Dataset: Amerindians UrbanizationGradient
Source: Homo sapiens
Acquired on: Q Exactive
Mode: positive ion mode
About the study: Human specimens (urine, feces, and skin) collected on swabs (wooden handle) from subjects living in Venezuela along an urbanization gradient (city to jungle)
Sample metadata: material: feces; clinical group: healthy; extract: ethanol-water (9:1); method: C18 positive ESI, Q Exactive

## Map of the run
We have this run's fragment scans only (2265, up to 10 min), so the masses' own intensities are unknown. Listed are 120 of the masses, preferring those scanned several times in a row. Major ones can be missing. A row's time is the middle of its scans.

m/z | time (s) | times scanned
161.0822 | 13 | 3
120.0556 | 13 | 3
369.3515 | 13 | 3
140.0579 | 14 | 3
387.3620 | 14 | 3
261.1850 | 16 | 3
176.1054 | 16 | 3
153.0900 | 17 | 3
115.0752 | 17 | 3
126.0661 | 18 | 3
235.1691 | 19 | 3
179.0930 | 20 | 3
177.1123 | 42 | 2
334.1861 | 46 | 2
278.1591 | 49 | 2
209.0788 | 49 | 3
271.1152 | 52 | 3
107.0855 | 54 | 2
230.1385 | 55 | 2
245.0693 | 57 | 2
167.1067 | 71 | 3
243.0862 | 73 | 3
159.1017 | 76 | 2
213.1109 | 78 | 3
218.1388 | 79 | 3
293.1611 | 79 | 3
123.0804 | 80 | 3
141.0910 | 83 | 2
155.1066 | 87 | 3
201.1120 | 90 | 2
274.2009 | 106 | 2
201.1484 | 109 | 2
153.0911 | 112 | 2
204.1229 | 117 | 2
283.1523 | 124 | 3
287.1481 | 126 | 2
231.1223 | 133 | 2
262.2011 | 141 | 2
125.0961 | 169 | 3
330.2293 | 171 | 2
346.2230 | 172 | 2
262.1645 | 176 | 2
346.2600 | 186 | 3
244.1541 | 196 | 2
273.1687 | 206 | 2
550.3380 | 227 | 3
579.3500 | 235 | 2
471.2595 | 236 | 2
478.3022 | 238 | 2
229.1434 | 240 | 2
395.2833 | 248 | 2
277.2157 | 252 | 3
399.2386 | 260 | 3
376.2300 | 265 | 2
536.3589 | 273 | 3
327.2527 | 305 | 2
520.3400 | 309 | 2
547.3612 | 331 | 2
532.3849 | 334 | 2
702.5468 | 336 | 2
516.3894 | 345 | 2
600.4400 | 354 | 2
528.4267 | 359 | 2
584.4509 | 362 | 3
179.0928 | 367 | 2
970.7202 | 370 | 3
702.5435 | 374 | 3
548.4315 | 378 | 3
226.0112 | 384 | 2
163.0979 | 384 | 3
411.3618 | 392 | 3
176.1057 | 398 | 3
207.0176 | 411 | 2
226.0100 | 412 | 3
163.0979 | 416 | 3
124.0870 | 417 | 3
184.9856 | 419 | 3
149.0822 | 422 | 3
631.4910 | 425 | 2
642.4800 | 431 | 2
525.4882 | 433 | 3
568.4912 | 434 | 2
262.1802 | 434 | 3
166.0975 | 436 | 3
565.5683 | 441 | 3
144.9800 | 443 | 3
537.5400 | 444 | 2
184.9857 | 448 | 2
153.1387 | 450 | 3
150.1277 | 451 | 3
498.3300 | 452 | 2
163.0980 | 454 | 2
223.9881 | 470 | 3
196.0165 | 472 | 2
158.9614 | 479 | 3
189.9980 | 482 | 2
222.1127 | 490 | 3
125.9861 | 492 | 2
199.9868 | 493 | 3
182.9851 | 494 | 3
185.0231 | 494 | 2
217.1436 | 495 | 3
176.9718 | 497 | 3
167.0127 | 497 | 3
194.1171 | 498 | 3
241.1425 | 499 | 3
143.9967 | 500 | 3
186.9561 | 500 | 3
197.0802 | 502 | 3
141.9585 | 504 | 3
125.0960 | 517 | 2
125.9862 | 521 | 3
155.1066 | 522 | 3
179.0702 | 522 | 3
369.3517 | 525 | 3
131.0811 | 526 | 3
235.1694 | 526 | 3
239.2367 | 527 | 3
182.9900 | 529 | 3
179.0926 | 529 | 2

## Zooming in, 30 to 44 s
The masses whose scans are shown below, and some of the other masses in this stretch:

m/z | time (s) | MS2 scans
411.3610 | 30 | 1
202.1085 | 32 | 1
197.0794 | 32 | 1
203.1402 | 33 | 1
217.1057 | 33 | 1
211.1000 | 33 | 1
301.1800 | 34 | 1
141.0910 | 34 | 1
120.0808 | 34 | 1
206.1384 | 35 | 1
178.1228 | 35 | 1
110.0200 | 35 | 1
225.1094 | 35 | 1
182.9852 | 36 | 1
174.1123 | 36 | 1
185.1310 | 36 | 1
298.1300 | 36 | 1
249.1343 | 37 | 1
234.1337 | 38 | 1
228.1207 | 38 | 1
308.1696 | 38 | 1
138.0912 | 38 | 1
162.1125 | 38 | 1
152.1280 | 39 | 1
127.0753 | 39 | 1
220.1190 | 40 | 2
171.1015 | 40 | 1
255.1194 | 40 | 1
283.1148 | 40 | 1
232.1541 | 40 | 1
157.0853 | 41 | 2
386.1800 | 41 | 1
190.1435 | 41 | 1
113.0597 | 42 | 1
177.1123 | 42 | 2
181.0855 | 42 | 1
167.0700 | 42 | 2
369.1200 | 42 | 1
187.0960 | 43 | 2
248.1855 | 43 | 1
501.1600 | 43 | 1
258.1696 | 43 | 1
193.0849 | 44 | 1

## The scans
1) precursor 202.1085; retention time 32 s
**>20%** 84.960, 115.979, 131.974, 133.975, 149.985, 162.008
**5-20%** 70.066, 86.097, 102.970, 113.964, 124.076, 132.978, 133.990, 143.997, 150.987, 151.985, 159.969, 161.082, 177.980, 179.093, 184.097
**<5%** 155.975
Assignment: Ion formula probably C9H16NO4+. This scan alone may not settle the call. Some main peaks are unassigned, so the spectrum may be mixed.

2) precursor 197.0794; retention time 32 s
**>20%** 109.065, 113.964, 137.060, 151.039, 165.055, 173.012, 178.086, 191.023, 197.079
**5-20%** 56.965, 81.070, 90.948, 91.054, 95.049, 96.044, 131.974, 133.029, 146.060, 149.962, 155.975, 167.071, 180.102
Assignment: Ion formula probably C8H14NaO4+. Another ion of the same compound would help confirm this. Some main peaks are unassigned, so the spectrum may be mixed.

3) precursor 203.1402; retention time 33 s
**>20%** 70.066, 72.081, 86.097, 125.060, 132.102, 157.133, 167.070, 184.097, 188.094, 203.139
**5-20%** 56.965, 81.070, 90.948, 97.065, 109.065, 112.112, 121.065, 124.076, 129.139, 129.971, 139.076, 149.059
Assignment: Likely formula C9H18N2O3 ([M+H]+, ion C9H19N2O3+). This scan alone may not settle the call.
Peak formulas, by exact mass:
- 203.139: precursor
- 157.133: C8H17N2O+
- 139.076: C8H11O2+
- 132.102: C6H14NO2+
- 129.139: C7H17N2+
- 125.060: C7H9O2+
- 124.076: C7H10NO+
- 121.065: C8H9O+
- 112.112: C7H14N+
- 109.065: C7H9O+
- 97.065: C6H9O+
- 86.097: C5H12N+
- 81.070: C6H9+
- 72.081: C4H10N+
- 70.066: C4H8N+

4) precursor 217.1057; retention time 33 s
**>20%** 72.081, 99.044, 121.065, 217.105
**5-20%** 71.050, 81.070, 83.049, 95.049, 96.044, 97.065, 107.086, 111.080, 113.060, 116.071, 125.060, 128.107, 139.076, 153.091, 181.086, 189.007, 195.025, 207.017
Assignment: Ion formula probably C8H18NaO5+. This scan alone may not settle the call.
Peak formulas, by exact mass:
- 217.105: precursor
- 139.076: C8H11O2+
- 125.060: C7H9O2+
- 121.065: C8H9O+
- 113.060: C6H9O2+
- 111.080: C7H11O+
- 107.086: C8H11+
- 99.044: C5H7O2+
- 97.065: C6H9O+
- 95.049: C6H7O+
- 83.049: C5H7O+
- 81.070: C6H9+
- 71.050: C4H7O+

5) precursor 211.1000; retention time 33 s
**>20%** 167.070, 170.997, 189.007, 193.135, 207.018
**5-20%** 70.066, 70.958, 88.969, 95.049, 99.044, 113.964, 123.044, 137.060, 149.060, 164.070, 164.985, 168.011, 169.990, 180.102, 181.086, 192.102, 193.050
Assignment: By mass alone: 70.066 C4H8N+.

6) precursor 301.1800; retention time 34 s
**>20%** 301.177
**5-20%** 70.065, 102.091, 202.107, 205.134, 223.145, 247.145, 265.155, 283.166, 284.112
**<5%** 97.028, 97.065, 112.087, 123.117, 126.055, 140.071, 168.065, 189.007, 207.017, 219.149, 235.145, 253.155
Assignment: By mass alone: 123.117 C9H15+, 112.087 C5H10N3+, 102.091 C5H12NO+, 70.065 C4H8N+. Commonly read as 70.065 (proline immonium), though other structures fit.

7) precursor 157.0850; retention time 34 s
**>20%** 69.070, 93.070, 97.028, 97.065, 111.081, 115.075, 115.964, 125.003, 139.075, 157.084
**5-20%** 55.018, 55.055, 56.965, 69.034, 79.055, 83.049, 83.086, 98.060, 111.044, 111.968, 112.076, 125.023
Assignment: Neutral losses: H2O to 139.075, CH2O2 to 111.081, C2H4O2 to 97.065, CH2O2 + H2O to 93.070. By mass alone: 115.075 C6H11O2+, 112.076 C6H10NO+, 111.081 C7H11O+, 111.044 C6H7O2+, 98.060 C5H8NO+, 97.065 C6H9O+, 97.028 C5H5O2+, 93.070 C7H9+, 83.086 C6H11+, 83.049 C5H7O+, 79.055 C6H7+, 69.070 C5H9+, 69.034 C4H5O+, 55.055 C4H7+, 55.018 C3H3O+.

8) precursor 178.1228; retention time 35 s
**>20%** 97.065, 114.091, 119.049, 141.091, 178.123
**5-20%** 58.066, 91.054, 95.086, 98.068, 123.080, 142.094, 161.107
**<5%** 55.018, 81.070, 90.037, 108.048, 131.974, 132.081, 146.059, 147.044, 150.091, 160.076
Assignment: [M]+ of C11H16NO; best candidate, uncertain: trimethyl(phenacyl)azanium, C[N+](C)(C)CC(=O)c1ccccc1.
Possible structures for C11H16NO [M]+ (probability):
- trimethyl(phenacyl)azanium, C[N+](C)(C)CC(=O)c1ccccc1, p=67%
- other, p=33%
Peak formulas, by exact mass:
- 178.123: precursor
- 150.091: C9H12NO+
- 119.049: C8H7O+
- 114.091: C6H12NO+
- 97.065: C6H9O+
- 95.086: C7H11+
- 91.054: C7H7+
- 81.070: C6H9+
- 58.066: C3H8N+

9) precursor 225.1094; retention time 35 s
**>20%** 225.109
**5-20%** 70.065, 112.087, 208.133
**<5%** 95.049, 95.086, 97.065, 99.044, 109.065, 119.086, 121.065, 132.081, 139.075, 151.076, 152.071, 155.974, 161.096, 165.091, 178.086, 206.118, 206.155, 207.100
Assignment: Neutral losses: H2O to 207.100. By mass alone: 152.071 C8H10NO2+, 132.081 C9H10N+, 112.087 C5H10N3+, 99.044 C5H7O2+, 97.065 C6H9O+, 95.086 C7H11+.

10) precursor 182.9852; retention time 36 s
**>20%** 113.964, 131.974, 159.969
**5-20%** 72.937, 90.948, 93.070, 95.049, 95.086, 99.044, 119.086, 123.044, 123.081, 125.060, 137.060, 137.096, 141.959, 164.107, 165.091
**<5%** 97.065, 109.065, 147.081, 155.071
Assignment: Probably not a sample metabolite as such: iron adduct ion, FeC5H7N2O2+. This scan alone may not settle the call.

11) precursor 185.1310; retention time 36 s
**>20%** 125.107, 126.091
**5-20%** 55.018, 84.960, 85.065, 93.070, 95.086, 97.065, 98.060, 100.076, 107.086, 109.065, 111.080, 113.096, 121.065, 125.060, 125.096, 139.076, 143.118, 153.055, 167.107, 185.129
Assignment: Likely formula C9H16N2O2 ([M+H]+, ion C9H17N2O2+).
Peak formulas, by exact mass:
- 185.129: precursor
- 143.118: C7H15N2O+
- 139.076: C8H11O2+
- 126.091: C7H12NO+
- 125.060: C7H9O2+
- 121.065: C8H9O+
- 113.096: C7H13O+
- 111.080: C7H11O+
- 109.065: C7H9O+
- 107.086: C8H11+
- 100.076: C5H10NO+
- 98.060: C5H8NO+
- 97.065: C6H9O+
- 95.086: C7H11+
- 93.070: C7H9+
- 85.065: C5H9O+
- 55.018: C3H3O+

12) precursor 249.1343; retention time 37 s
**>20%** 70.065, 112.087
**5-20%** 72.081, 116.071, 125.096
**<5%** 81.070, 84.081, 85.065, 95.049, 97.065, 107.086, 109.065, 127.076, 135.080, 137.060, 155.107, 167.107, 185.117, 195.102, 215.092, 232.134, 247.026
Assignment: By mass alone: 116.071 C5H10NO2+, 112.087 C5H10N3+, 72.081 C4H10N+, 70.065 C4H8N+. Commonly read as 70.065 (proline immonium), though other structures fit. Ranked ion formulas (unconfirmed): C12H17N4O2+ 0.50.

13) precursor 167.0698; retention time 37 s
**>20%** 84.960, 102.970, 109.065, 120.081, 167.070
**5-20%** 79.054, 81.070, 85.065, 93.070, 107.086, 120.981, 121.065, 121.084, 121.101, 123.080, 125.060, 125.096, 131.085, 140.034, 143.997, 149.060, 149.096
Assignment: By mass alone: 125.060 C7H9O2+, 121.065 C8H9O+, 109.065 C7H9O+, 107.086 C8H11+, 93.070 C7H9+, 85.065 C5H9O+, 81.070 C6H9+, 79.054 C6H7+.

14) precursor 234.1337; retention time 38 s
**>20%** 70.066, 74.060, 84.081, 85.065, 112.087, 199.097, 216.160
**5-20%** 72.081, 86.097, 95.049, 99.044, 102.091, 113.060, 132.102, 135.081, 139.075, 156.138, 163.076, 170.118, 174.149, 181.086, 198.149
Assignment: Ion formula probably C10H20NO5+. This scan alone may not settle the call.
Peak formulas, by exact mass:
- 199.097: C10H15O4+
- 181.086: C10H13O3+
- 170.118: C9H16NO2+
- 163.076: C10H11O2+
- 156.138: C9H18NO+
- 139.075: C8H11O2+
- 135.081: C9H11O+
- 113.060: C6H9O2+
- 99.044: C5H7O2+
- 95.049: C6H7O+
- 85.065: C5H9O+

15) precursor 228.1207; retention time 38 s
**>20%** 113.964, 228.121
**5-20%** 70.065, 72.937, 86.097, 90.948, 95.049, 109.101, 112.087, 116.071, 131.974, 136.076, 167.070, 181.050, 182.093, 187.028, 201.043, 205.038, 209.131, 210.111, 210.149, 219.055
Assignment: Ion formula probably C9H19NNaO4+.

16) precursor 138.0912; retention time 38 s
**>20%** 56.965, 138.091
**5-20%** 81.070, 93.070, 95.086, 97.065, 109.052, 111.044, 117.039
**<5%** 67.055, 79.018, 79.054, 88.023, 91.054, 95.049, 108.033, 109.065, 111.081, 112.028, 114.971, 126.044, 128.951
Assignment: Likely formula C8H11NO ([M+H]+, ion C8H12NO+).

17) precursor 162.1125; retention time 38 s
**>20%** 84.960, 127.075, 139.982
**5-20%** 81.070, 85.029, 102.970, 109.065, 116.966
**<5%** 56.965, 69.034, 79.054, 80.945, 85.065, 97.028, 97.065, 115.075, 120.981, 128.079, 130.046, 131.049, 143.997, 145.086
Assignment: Likely formula C7H12O3 ([M+NH4]+, ion C7H16NO3+).
Possible structures for C7H12O3 [M+NH4]+ (probability):
- 5-(2-hydroxypropyl)oxolan-2-one, CC(O)CC1CCC(=O)O1, p=24%
- 3-(oxolan-2-yl)propanoic acid, O=C(O)CCC1CCCO1, p=4%
- other, p=72%
Peak formulas, by exact mass:
- 145.086: C7H13O3+
- 127.075: C7H11O2+
- 109.065: C7H9O+
- 85.029: C4H5O2+
- 81.070: C6H9+

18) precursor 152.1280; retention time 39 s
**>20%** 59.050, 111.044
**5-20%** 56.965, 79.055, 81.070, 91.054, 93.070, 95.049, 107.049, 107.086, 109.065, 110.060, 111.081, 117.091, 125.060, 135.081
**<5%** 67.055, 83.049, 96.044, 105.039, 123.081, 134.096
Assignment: Likely formula C6H14O3 ([M+NH4]+, ion C6H18NO3+). Likely class: Organooxygen compounds.
Peak formulas, by exact mass:
- 117.091: C6H13O2+
- 83.049: C5H7O+
- 81.070: C6H9+
- 67.055: C5H7+
- 59.050: C3H7O+

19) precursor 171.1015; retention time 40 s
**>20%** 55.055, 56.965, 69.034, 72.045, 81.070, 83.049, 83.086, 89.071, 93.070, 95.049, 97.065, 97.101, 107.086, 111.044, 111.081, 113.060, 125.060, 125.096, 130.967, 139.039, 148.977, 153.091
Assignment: Likely formula C9H14O3 ([M+H]+, ion C9H15O3+).
Possible structures for C9H14O3 [M+H]+ (probability):
- 4-hydroxybut-2-enyl 2-methylbut-2-enoate, CC=C(C)C(=O)OCC=CCO, p=13%
- other, p=87%
Peak formulas, by exact mass:
- 153.091: C9H13O2+
- 125.060: C7H9O2+
- 113.060: C6H9O2+
- 111.081: C7H11O+
- 111.044: C6H7O2+
- 107.086: C8H11+
- 97.101: C7H13+
- 97.065: C6H9O+
- 95.049: C6H7O+
- 93.070: C7H9+
- 83.086: C6H11+
- 83.049: C5H7O+
- 81.070: C6H9+
- 69.034: C4H5O+
- 55.055: C4H7+

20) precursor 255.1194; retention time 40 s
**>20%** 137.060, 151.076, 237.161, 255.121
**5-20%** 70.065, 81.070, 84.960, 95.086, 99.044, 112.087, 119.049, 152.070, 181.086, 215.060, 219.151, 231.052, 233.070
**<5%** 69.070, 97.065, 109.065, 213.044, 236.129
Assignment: By mass alone: 112.087 C5H10N3+, 99.044 C5H7O2+, 97.065 C6H9O+, 95.086 C7H11+, 81.070 C6H9+, 69.070 C5H9+.

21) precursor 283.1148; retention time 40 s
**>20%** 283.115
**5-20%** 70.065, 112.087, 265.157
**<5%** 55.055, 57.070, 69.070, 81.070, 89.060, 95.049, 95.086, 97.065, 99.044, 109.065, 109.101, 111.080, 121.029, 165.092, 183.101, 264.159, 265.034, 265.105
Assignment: Neutral losses: H2O to 265.105. By mass alone: 112.087 C5H10N3+, 109.101 C8H13+, 109.065 C7H9O+, 99.044 C5H7O2+, 97.065 C6H9O+, 95.086 C7H11+, 95.049 C6H7O+, 89.060 C4H9O2+, 81.070 C6H9+, 70.065 C4H8N+, 69.070 C5H9+, 57.070 C4H9+, 55.055 C4H7+. Commonly read as 70.065 (proline immonium), though other structures fit.

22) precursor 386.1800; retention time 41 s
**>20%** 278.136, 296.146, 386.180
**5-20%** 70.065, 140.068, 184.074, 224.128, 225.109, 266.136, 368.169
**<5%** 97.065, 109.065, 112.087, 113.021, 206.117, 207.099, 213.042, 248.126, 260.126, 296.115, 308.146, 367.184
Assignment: Neutral losses: H2O to 368.169, C6H10O5 to 224.128. By mass alone: 70.065 C4H8N+. Ranked ion formulas (unconfirmed): C16H29NNaO8+ 0.20.

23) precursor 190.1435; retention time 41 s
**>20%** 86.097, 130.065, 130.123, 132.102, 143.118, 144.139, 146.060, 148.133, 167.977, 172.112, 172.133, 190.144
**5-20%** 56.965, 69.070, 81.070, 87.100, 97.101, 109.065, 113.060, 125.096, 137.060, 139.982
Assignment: Ion formula C9H20NO3+; adduct and structure open.
Peak formulas, by exact mass:
- 190.144: precursor
- 172.133: C9H18NO2+
- 148.133: C7H18NO2+
- 144.139: C8H18NO+
- 132.102: C6H14NO2+
- 130.123: C7H16NO+
- 113.060: C6H9O2+
- 109.065: C7H9O+
- 97.101: C7H13+
- 86.097: C5H12N+
- 81.070: C6H9+
- 69.070: C5H9+

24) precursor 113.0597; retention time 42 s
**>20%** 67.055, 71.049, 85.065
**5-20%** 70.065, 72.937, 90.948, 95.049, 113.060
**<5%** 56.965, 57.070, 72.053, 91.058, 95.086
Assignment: Likely formula C6H8O2 ([M+H]+, ion C6H9O2+).
Peak formulas, by exact mass:
- 113.060: precursor
- 95.049: C6H7O+
- 85.065: C5H9O+
- 71.049: C4H7O+
- 67.055: C5H7+

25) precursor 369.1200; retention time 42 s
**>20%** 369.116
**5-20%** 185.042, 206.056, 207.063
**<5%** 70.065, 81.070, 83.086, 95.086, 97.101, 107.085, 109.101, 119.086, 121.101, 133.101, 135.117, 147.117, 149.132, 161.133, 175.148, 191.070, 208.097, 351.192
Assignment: By mass alone: 161.133 C12H17+, 149.132 C11H17+, 147.117 C11H15+, 135.117 C10H15+, 119.086 C9H11+, 109.101 C8H13+, 107.085 C8H11+, 97.101 C7H13+, 95.086 C7H11+, 83.086 C6H11+, 81.070 C6H9+, 70.065 C4H8N+. Commonly read as 70.065 (proline immonium), though other structures fit.

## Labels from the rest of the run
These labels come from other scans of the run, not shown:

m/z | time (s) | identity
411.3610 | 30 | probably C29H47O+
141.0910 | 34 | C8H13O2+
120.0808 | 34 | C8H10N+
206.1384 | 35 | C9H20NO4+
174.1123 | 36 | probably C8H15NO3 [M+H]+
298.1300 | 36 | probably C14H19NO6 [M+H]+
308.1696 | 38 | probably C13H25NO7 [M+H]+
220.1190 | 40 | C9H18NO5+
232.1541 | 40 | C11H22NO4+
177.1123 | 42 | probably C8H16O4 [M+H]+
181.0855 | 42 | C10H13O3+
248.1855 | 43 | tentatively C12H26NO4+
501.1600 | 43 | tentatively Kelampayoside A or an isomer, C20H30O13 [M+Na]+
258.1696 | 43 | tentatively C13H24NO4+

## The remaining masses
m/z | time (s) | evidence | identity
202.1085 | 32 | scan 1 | tentatively C9H16NO4+ (the spectrum may be mixed)
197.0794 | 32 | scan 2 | tentatively C8H14NaO4+ (the spectrum may be mixed)
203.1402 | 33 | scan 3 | probably C9H18N2O3 [M+H]+
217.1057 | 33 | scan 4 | tentatively C8H18NaO5+
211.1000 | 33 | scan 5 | not assigned
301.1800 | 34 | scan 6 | not assigned
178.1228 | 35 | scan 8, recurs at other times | tentatively trimethyl(phenacyl)azanium, C11H16NO [M]+ (perhaps background, or a peak's tail)
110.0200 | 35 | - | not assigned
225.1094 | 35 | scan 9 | not assigned
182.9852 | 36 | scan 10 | probably an iron adduct ion
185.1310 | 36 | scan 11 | probably C9H16N2O2 [M+H]+
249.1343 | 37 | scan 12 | not assigned
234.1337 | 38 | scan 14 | tentatively C10H20NO5+
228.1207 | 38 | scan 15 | tentatively C9H19NNaO4+
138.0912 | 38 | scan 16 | probably C8H11NO [M+H]+
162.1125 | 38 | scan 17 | probably C7H12O3 [M+NH4]+
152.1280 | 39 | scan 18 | probably C6H14O3 [M+NH4]+
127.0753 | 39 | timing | probably [M+H-H2O]+ of the molecule that gives 162.1125 (C7H12O3)
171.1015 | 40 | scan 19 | probably C9H14O3 [M+H]+
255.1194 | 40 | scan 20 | not assigned
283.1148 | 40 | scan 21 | not assigned
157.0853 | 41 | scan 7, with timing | probably [M+H-NH3]+ of the molecule that gives 174.1123 (C8H15NO3)
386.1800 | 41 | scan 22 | not assigned
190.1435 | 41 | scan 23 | C9H20NO3+
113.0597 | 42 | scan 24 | probably C6H8O2 [M+H]+
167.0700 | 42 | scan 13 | not assigned
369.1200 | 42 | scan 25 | not assigned
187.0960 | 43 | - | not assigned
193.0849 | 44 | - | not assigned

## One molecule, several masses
- At 36 s, 2 masses probably come from one molecule, C8H15NO3: 174.1123 [M+H]+ and 157.0853 [M+H-NH3]+.
- At 38 s, 2 masses probably come from one molecule, C7H12O3: 162.1125 [M+NH4]+ and 127.0753 [M+H-H2O]+.